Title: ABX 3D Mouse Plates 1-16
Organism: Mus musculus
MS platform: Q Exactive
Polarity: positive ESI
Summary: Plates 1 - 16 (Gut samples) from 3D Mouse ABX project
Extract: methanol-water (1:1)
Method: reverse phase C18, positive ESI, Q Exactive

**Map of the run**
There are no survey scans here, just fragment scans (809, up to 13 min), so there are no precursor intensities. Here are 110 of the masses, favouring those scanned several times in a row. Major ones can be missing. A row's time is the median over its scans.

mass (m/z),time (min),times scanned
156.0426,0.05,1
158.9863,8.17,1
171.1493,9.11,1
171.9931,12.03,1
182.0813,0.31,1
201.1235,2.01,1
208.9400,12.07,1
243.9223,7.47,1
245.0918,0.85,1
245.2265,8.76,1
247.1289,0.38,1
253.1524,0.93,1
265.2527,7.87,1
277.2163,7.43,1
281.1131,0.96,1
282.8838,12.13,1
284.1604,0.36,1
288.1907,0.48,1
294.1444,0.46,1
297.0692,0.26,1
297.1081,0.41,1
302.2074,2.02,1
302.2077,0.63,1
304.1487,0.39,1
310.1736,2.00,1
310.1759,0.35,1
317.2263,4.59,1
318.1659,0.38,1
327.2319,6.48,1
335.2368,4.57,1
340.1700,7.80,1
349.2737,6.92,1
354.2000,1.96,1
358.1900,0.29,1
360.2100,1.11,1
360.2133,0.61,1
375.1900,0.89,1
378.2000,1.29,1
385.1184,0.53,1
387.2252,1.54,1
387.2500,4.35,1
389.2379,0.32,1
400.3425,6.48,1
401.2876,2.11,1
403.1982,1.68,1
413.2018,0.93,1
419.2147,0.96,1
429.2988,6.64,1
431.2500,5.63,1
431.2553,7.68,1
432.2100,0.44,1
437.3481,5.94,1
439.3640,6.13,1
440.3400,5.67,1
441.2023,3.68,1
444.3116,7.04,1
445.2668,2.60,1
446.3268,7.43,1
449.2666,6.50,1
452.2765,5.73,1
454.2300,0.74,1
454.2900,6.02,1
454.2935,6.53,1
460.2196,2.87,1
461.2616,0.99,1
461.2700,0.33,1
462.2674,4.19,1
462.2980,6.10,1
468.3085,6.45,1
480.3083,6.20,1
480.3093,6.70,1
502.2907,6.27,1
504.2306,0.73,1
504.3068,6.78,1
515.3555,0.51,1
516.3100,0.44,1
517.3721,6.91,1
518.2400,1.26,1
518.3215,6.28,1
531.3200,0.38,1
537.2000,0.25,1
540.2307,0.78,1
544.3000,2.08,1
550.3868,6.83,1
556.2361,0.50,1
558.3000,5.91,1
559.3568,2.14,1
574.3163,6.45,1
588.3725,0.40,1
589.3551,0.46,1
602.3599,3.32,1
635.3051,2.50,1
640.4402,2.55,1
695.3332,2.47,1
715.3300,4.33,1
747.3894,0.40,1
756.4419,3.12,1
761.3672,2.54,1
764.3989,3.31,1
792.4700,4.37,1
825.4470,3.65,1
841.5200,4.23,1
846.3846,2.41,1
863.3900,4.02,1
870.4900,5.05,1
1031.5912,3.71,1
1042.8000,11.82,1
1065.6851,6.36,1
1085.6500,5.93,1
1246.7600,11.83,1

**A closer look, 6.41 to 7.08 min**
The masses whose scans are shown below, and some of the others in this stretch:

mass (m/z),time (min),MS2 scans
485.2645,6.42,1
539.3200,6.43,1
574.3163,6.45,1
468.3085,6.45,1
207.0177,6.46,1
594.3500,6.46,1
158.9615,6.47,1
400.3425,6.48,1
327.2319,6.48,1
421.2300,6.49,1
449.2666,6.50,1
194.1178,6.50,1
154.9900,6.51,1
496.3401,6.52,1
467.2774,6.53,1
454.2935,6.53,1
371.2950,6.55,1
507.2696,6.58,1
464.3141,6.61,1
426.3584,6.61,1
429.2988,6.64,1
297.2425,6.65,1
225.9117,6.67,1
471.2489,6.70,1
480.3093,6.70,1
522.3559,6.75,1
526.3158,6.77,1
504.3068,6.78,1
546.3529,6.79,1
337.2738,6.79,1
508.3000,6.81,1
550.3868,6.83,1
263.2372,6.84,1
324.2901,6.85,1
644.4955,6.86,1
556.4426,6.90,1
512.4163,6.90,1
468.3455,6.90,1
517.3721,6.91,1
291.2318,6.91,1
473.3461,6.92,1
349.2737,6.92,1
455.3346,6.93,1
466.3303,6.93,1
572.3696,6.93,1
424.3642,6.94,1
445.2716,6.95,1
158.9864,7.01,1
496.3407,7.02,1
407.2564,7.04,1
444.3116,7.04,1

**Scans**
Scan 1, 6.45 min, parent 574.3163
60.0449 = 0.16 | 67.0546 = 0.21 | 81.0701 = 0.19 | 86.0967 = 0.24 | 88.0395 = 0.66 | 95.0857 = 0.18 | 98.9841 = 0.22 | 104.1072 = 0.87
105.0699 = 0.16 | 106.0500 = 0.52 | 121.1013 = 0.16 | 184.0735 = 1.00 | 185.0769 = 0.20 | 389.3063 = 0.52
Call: Likely the lipid LPS 22:4 (C28H48NO9P, [M+H]+). Estimated probability 0.71.
Peaks:
- 60.0449: C2H6NO+
- 67.0546: C5H7+
- 81.0701: C6H9+
- 86.0967: C5H12N+
- 88.0395: C3H6NO2+
- 95.0857: C7H11+
- 98.9841: H4O4P+
- 104.1072: C5H14NO+
- 105.0699: C8H9+
- 106.0500: C3H8NO3+
- 121.1013: C9H13+
- 184.0735: C5H15NO4P+
- 389.3063: C25H41O3+

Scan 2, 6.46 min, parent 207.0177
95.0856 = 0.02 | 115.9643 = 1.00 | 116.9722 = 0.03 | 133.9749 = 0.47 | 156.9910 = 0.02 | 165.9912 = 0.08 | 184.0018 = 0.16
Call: Reads as inorganic or metal-containing ion. This scan alone may not settle the call. Estimated probability 0.78.

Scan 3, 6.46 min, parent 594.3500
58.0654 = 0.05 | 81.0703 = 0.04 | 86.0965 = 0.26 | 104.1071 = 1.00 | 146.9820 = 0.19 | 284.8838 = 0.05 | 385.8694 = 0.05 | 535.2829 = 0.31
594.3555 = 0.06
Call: A weak lead: LPC 22:4, C30H54NO7P, [M+Na]+. Estimated probability 0.62.
Peaks:
- 58.0654: C3H8N+
- 81.0703: C6H9+
- 86.0965: C5H12N+
- 104.1071: C5H14NO+
- 146.9820: C2H5NaO4P+
- 594.3555: C30H54NNaO7P+ (precursor)

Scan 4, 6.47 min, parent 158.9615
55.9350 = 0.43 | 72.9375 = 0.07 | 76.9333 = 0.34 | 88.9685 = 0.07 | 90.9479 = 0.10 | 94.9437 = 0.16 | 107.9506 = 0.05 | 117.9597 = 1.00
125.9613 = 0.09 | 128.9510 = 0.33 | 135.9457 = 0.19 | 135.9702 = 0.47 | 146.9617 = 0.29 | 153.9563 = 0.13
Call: Reads as salt cluster ion. Estimated probability 0.80.

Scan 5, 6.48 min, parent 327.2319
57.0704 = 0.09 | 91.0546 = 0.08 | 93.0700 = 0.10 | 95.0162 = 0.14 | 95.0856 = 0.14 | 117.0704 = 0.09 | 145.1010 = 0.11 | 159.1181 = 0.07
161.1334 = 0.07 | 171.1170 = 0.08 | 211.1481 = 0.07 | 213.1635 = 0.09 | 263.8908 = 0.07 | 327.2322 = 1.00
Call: Best ion formula, uncertain: C22H31O2+. Estimated probability 0.76.
Peaks:
- 57.0704: C4H9+
- 91.0546: C7H7+
- 93.0700: C7H9+
- 95.0856: C7H11+
- 117.0704: C9H9+
- 145.1010: C11H13+
- 161.1334: C12H17+
- 171.1170: C13H15+
- 211.1481: C16H19+
- 213.1635: C16H21+
- 327.2322: C22H31O2+ (precursor)

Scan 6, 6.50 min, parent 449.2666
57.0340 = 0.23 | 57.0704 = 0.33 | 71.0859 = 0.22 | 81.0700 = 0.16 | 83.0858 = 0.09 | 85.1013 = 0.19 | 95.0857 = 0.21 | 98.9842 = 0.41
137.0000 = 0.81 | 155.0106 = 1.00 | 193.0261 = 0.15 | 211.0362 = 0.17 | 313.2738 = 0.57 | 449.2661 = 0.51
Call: Best ion formula, uncertain: C22H42O7P+. Another ion of the same compound would help confirm this. Estimated probability 0.74.
Peaks:
- 57.0340: C3H5O+
- 57.0704: C4H9+
- 71.0859: C5H11+
- 81.0700: C6H9+
- 83.0858: C6H11+
- 85.1013: C6H13+
- 95.0857: C7H11+
- 98.9842: H4O4P+
- 137.0000: C3H6O4P+
- 155.0106: C3H8O5P+
- 193.0261: C6H10O5P+
- 211.0362: C6H12O6P+
- 313.2738: C19H37O3+
- 449.2661: C22H42O7P+ (precursor)

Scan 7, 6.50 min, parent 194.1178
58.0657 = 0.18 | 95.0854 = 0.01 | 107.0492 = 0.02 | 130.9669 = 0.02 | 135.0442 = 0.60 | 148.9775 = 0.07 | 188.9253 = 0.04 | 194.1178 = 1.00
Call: [M]+ of C11H16NO2; best candidate, uncertain: (4-carboxyphenyl)methyl-trimethylazanium, C[N+](C)(C)Cc1ccc(C(=O)O)cc1. Estimated probability 0.57.
Peaks:
- 58.0657: C3H8N+
- 135.0442: C8H7O2+ (loss of C3H9N)
- 194.1178: C11H16NO2+ (precursor)
Possible structures for C11H16NO2 [M]+ (probability):
- (4-carboxyphenyl)methyl-trimethylazanium, C[N+](C)(C)Cc1ccc(C(=O)O)cc1, p=0.57
- (3-carboxyphenyl)methyl-trimethylazanium, C[N+](C)(C)Cc1cccc(C(=O)O)c1, p=0.06
- none of these, p=0.37

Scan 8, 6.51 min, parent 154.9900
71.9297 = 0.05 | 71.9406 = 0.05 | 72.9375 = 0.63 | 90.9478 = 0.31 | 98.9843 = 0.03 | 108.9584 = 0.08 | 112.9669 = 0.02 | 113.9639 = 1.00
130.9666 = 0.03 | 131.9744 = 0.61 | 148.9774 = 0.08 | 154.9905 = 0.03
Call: Reads as inorganic or metal-containing ion. Estimated probability 0.80.

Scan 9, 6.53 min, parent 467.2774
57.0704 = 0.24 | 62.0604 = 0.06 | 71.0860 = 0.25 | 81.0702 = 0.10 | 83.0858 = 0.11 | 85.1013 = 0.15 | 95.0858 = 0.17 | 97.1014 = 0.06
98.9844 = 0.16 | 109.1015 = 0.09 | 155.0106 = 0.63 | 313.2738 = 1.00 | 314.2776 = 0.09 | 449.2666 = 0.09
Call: Best ion formula, uncertain: C22H44O8P+. Estimated probability 0.68.
Peaks:
- 57.0704: C4H9+
- 71.0860: C5H11+
- 81.0702: C6H9+
- 83.0858: C6H11+
- 85.1013: C6H13+
- 95.0858: C7H11+
- 97.1014: C7H13+
- 98.9844: H4O4P+
- 109.1015: C8H13+
- 155.0106: C3H8O5P+
- 313.2738: C19H37O3+
- 449.2666: C22H42O7P+ (loss of H2O)

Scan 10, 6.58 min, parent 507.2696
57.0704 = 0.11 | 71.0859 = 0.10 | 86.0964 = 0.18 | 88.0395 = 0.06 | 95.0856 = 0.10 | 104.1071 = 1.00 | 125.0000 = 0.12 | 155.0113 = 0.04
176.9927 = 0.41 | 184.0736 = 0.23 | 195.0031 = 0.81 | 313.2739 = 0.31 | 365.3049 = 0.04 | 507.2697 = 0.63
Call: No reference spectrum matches. Formula: undetermined. By mass alone: 104.1071 C5H14NO+, 95.0856 C7H11+, 88.0395 C3H6NO2+, 86.0964 C5H12N+, 71.0859 C5H11+, 57.0704 C4H9+. Possible markers: 104.1071 (choline).

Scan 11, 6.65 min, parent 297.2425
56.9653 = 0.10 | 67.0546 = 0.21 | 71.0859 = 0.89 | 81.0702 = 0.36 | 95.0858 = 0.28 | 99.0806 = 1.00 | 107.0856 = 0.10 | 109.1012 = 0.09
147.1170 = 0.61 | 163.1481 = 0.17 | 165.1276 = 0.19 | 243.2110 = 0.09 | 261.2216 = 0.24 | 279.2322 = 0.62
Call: Ion formula C18H33O3+; adduct and structure open. Estimated probability 1.00.
Peaks:
- 67.0546: C5H7+
- 71.0859: C5H11+
- 81.0702: C6H9+
- 95.0858: C7H11+
- 99.0806: C6H11O+
- 107.0856: C8H11+
- 109.1012: C8H13+
- 147.1170: C11H15+
- 163.1481: C12H19+
- 165.1276: C11H17O+
- 243.2110: C18H27+ (loss of 3 H2O)
- 261.2216: C18H29O+ (loss of 2 H2O)
- 279.2322: C18H31O2+ (loss of H2O)

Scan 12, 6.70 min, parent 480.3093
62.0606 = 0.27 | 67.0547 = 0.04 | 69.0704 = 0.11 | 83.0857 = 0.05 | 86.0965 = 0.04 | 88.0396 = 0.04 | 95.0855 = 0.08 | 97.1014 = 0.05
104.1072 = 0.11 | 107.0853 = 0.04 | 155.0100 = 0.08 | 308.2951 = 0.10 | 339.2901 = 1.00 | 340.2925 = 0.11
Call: Fragments are those of a lysophosphatidylethanolamine. Mass fits LPE 18:1, C23H46NO7P, as [M+H]+.
Peaks:
- 62.0606: C2H8NO+
- 69.0704: C5H9+
- 83.0857: C6H11+
- 95.0855: C7H11+
- 97.1014: C7H13+
- 155.0100: C3H8O5P+
- 308.2951: C20H38NO+
- 339.2901: C21H39O3+

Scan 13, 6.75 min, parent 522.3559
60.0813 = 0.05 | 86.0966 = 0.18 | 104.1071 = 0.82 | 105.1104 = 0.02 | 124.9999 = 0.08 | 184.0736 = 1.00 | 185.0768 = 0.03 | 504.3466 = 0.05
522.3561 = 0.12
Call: Fragments are those of a lysophosphatidylcholine. Mass fits LPC 18:1, C26H52NO7P, as [M+H]+.
Peaks:
- 60.0813: C3H10N+
- 86.0966: C5H12N+
- 104.1071: C5H14NO+
- 124.9999: C2H6O4P+
- 184.0736: C5H15NO4P+
- 504.3466: C26H51NO6P+ (loss of H2O)
- 522.3561: C26H53NO7P+ (precursor)

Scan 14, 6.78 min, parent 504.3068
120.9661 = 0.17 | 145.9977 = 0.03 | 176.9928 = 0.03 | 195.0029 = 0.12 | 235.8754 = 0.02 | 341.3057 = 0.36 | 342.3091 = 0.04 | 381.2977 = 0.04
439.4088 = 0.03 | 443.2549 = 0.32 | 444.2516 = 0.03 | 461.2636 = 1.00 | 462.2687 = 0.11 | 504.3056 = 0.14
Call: Lipid LPE 18:0 (C23H48NO7P, [M+Na]+), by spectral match. Branching and the place of the chain on the backbone are not determined.
Peaks:
- 145.9977: C2H6NNaO3P+
- 176.9928: C3H7NaO5P+
- 195.0029: C3H9NaO6P+
- 341.3057: C21H41O3+
- 381.2977: C21H42NaO4+
- 443.2549: C21H41NaO6P+ (loss of C2H7NO)
- 461.2636: C21H43NaO7P+ (loss of C2H5N)
- 504.3056: C23H48NNaO7P+ (precursor)

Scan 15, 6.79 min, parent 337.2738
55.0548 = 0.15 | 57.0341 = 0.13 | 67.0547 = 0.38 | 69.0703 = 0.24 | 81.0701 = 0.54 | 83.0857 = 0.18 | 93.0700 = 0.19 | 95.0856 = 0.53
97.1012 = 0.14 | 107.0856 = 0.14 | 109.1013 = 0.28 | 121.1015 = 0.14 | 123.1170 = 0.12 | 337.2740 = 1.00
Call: Ion formula C21H37O3+; adduct and structure open. Estimated probability 1.00.
Peaks:
- 55.0548: C4H7+
- 57.0341: C3H5O+
- 67.0547: C5H7+
- 69.0703: C5H9+
- 81.0701: C6H9+
- 83.0857: C6H11+
- 93.0700: C7H9+
- 95.0856: C7H11+
- 97.1012: C7H13+
- 107.0856: C8H11+
- 109.1013: C8H13+
- 121.1015: C9H13+
- 123.1170: C9H15+
- 337.2740: C21H37O3+ (precursor)

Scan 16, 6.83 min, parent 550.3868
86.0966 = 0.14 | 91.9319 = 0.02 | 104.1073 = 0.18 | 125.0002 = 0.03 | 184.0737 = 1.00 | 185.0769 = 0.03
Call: Level 3: LPC 20:1 | C28H56NO7P | [M+H]+. The chain is known only by its carbons and double bonds.
Peaks:
- 86.0966: C5H12N+
- 104.1073: C5H14NO+
- 184.0737: C5H15NO4P+

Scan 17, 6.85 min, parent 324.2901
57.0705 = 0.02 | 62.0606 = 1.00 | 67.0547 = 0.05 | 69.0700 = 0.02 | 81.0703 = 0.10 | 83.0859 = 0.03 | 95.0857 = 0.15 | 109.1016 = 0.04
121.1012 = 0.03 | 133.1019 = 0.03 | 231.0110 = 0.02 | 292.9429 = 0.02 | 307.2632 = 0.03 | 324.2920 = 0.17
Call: [M+H]+ of NAE 18:2, C20H37NO2. Estimated probability 0.97.
Peaks:
- 62.0606: C2H8NO+
- 67.0547: C5H7+
- 81.0703: C6H9+
- 95.0857: C7H11+
- 324.2920: C20H38NO2+ (precursor)

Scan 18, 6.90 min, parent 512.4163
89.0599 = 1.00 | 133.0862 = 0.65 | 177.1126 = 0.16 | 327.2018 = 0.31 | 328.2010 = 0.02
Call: C26H58NO8+; most likely C26H54O8 as [M+NH4]+. No structure assigned. Estimated probability 0.96. Likely class: Organooxygen compounds.
Peaks:
- 89.0599: C4H9O2+
- 133.0862: C6H13O3+
- 177.1126: C8H17O4+
- 327.2018: C14H31O8+

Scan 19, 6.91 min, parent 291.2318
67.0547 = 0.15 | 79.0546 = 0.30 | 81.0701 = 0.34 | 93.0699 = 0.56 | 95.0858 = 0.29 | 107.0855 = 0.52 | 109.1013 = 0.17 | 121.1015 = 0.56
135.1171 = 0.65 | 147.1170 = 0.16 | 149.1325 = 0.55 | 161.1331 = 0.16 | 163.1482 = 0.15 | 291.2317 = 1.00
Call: Ion formula C19H31O2+; adduct and structure open. Estimated probability 1.00.
Peaks:
- 67.0547: C5H7+
- 79.0546: C6H7+
- 81.0701: C6H9+
- 93.0699: C7H9+
- 95.0858: C7H11+
- 107.0855: C8H11+
- 109.1013: C8H13+
- 121.1015: C9H13+
- 135.1171: C10H15+
- 147.1170: C11H15+
- 149.1325: C11H17+
- 161.1331: C12H17+
- 163.1482: C12H19+
- 291.2317: C19H31O2+ (precursor)

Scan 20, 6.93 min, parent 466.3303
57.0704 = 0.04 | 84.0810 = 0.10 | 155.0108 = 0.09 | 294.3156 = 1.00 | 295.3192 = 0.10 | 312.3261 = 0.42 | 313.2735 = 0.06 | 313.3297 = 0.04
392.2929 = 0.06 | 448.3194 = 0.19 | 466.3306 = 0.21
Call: C23H49NO6P+; most likely C23H48NO6P as [M+H]+. No structure assigned. Estimated probability 0.97. Likely class: Glycerophospholipids.
Peaks:
- 84.0810: C5H10N+
- 155.0108: C3H8O5P+
- 294.3156: C20H40N+
- 312.3261: C20H42NO+
- 313.2735: C19H37O3+
- 392.2929: C20H43NO4P+ (loss of C3H6O2)
- 448.3194: C23H47NO5P+ (loss of H2O)
- 466.3306: C23H49NO6P+ (precursor)

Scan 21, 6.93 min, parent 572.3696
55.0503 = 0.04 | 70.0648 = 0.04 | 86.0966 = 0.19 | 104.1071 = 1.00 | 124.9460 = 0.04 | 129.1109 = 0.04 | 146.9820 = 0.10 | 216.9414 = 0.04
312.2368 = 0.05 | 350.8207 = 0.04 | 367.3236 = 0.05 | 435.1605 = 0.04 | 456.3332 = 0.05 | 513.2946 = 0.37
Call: C28H56NNaO7P+; most likely C28H56NO7P as [M+Na]+. No structure assigned. Estimated probability 0.96.
Peaks:
- 70.0648: C4H8N+
- 86.0966: C5H12N+
- 104.1071: C5H14NO+
- 146.9820: C2H5NaO4P+
- 513.2946: C25H47NaO7P+ (loss of C3H9N)

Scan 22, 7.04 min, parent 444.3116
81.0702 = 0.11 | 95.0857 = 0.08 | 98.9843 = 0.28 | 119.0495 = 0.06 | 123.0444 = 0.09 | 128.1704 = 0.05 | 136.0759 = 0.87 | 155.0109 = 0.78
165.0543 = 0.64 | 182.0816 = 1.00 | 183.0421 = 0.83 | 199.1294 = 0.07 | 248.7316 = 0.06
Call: C27H42NO4+; most likely C27H41NO4 as [M+H]+. No structure assigned. Estimated probability 0.92. Likely class: Carboxylic acids and derivatives.
Peaks:
- 81.0702: C6H9+
- 95.0857: C7H11+
- 119.0495: C8H7O+
- 123.0444: C7H7O2+
- 136.0759: C8H10NO+
- 165.0543: C9H9O3+
- 182.0816: C9H12NO3+

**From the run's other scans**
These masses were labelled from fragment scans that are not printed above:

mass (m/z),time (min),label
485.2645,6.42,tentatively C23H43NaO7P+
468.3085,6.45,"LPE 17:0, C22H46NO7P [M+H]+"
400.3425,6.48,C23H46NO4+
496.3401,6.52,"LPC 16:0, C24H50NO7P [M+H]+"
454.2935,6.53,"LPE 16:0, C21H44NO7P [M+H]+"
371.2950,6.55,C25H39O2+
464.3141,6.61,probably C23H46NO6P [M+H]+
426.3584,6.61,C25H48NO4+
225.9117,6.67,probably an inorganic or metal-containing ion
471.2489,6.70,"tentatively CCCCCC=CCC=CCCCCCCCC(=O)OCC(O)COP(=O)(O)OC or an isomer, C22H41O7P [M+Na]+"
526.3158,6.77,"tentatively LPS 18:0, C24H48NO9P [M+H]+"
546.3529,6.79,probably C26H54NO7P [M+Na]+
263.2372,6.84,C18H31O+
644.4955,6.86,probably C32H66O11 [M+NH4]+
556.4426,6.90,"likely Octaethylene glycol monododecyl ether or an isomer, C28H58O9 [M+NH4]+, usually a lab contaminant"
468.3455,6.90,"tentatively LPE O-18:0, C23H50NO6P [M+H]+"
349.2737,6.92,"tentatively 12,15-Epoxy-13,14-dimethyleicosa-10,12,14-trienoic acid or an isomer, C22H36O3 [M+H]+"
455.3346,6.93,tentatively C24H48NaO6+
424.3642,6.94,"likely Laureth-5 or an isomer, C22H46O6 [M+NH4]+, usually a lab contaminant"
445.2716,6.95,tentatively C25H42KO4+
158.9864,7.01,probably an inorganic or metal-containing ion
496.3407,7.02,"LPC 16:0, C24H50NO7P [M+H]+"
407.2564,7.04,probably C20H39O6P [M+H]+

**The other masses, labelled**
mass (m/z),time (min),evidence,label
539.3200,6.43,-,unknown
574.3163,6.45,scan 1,"likely LPS 22:4, C28H48NO9P [M+H]+"
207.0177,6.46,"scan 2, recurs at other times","probably an inorganic or metal-containing ion (perhaps background, or a peak's tail)"
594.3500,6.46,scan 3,"tentatively LPC 22:4, C30H54NO7P [M+Na]+"
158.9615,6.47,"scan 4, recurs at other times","probably a salt cluster ion (perhaps background, or a peak's tail)"
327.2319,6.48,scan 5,tentatively C22H31O2+
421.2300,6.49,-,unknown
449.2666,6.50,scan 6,tentatively C22H42O7P+
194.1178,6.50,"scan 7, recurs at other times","tentatively (4-carboxyphenyl)methyl-trimethylazanium, C11H16NO2 [M]+, usually a lab contaminant (perhaps background, or a peak's tail)"
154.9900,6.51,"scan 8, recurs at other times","probably an inorganic or metal-containing ion (perhaps background, or a peak's tail)"
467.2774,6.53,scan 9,tentatively C22H44O8P+
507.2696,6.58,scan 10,unknown
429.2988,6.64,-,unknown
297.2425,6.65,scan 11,C18H33O3+
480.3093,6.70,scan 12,"LPE 18:1, C23H46NO7P [M+H]+"
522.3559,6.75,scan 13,"LPC 18:1, C26H52NO7P [M+H]+"
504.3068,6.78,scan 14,"putatively LPE 18:0, C23H48NO7P [M+Na]+"
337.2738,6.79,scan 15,C21H37O3+
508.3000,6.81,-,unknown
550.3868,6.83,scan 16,"LPC 20:1, C28H56NO7P [M+H]+"
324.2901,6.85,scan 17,"NAE 18:2, C20H37NO2 [M+H]+"
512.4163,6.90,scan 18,probably C26H54O8 [M+NH4]+
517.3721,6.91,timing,probably [M+Na]+ of the molecule that gives 512.4163 (C26H54O8)
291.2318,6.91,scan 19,C19H31O2+
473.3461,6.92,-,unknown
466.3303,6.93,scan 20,probably C23H48NO6P [M+H]+
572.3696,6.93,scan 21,probably C28H56NO7P [M+Na]+
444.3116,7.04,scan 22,probably C27H41NO4 [M+H]+

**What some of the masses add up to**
- At 6.90 min, 2 masses probably come from one molecule, C26H54O8: 512.4163 [M+NH4]+ and 517.3721 [M+Na]+.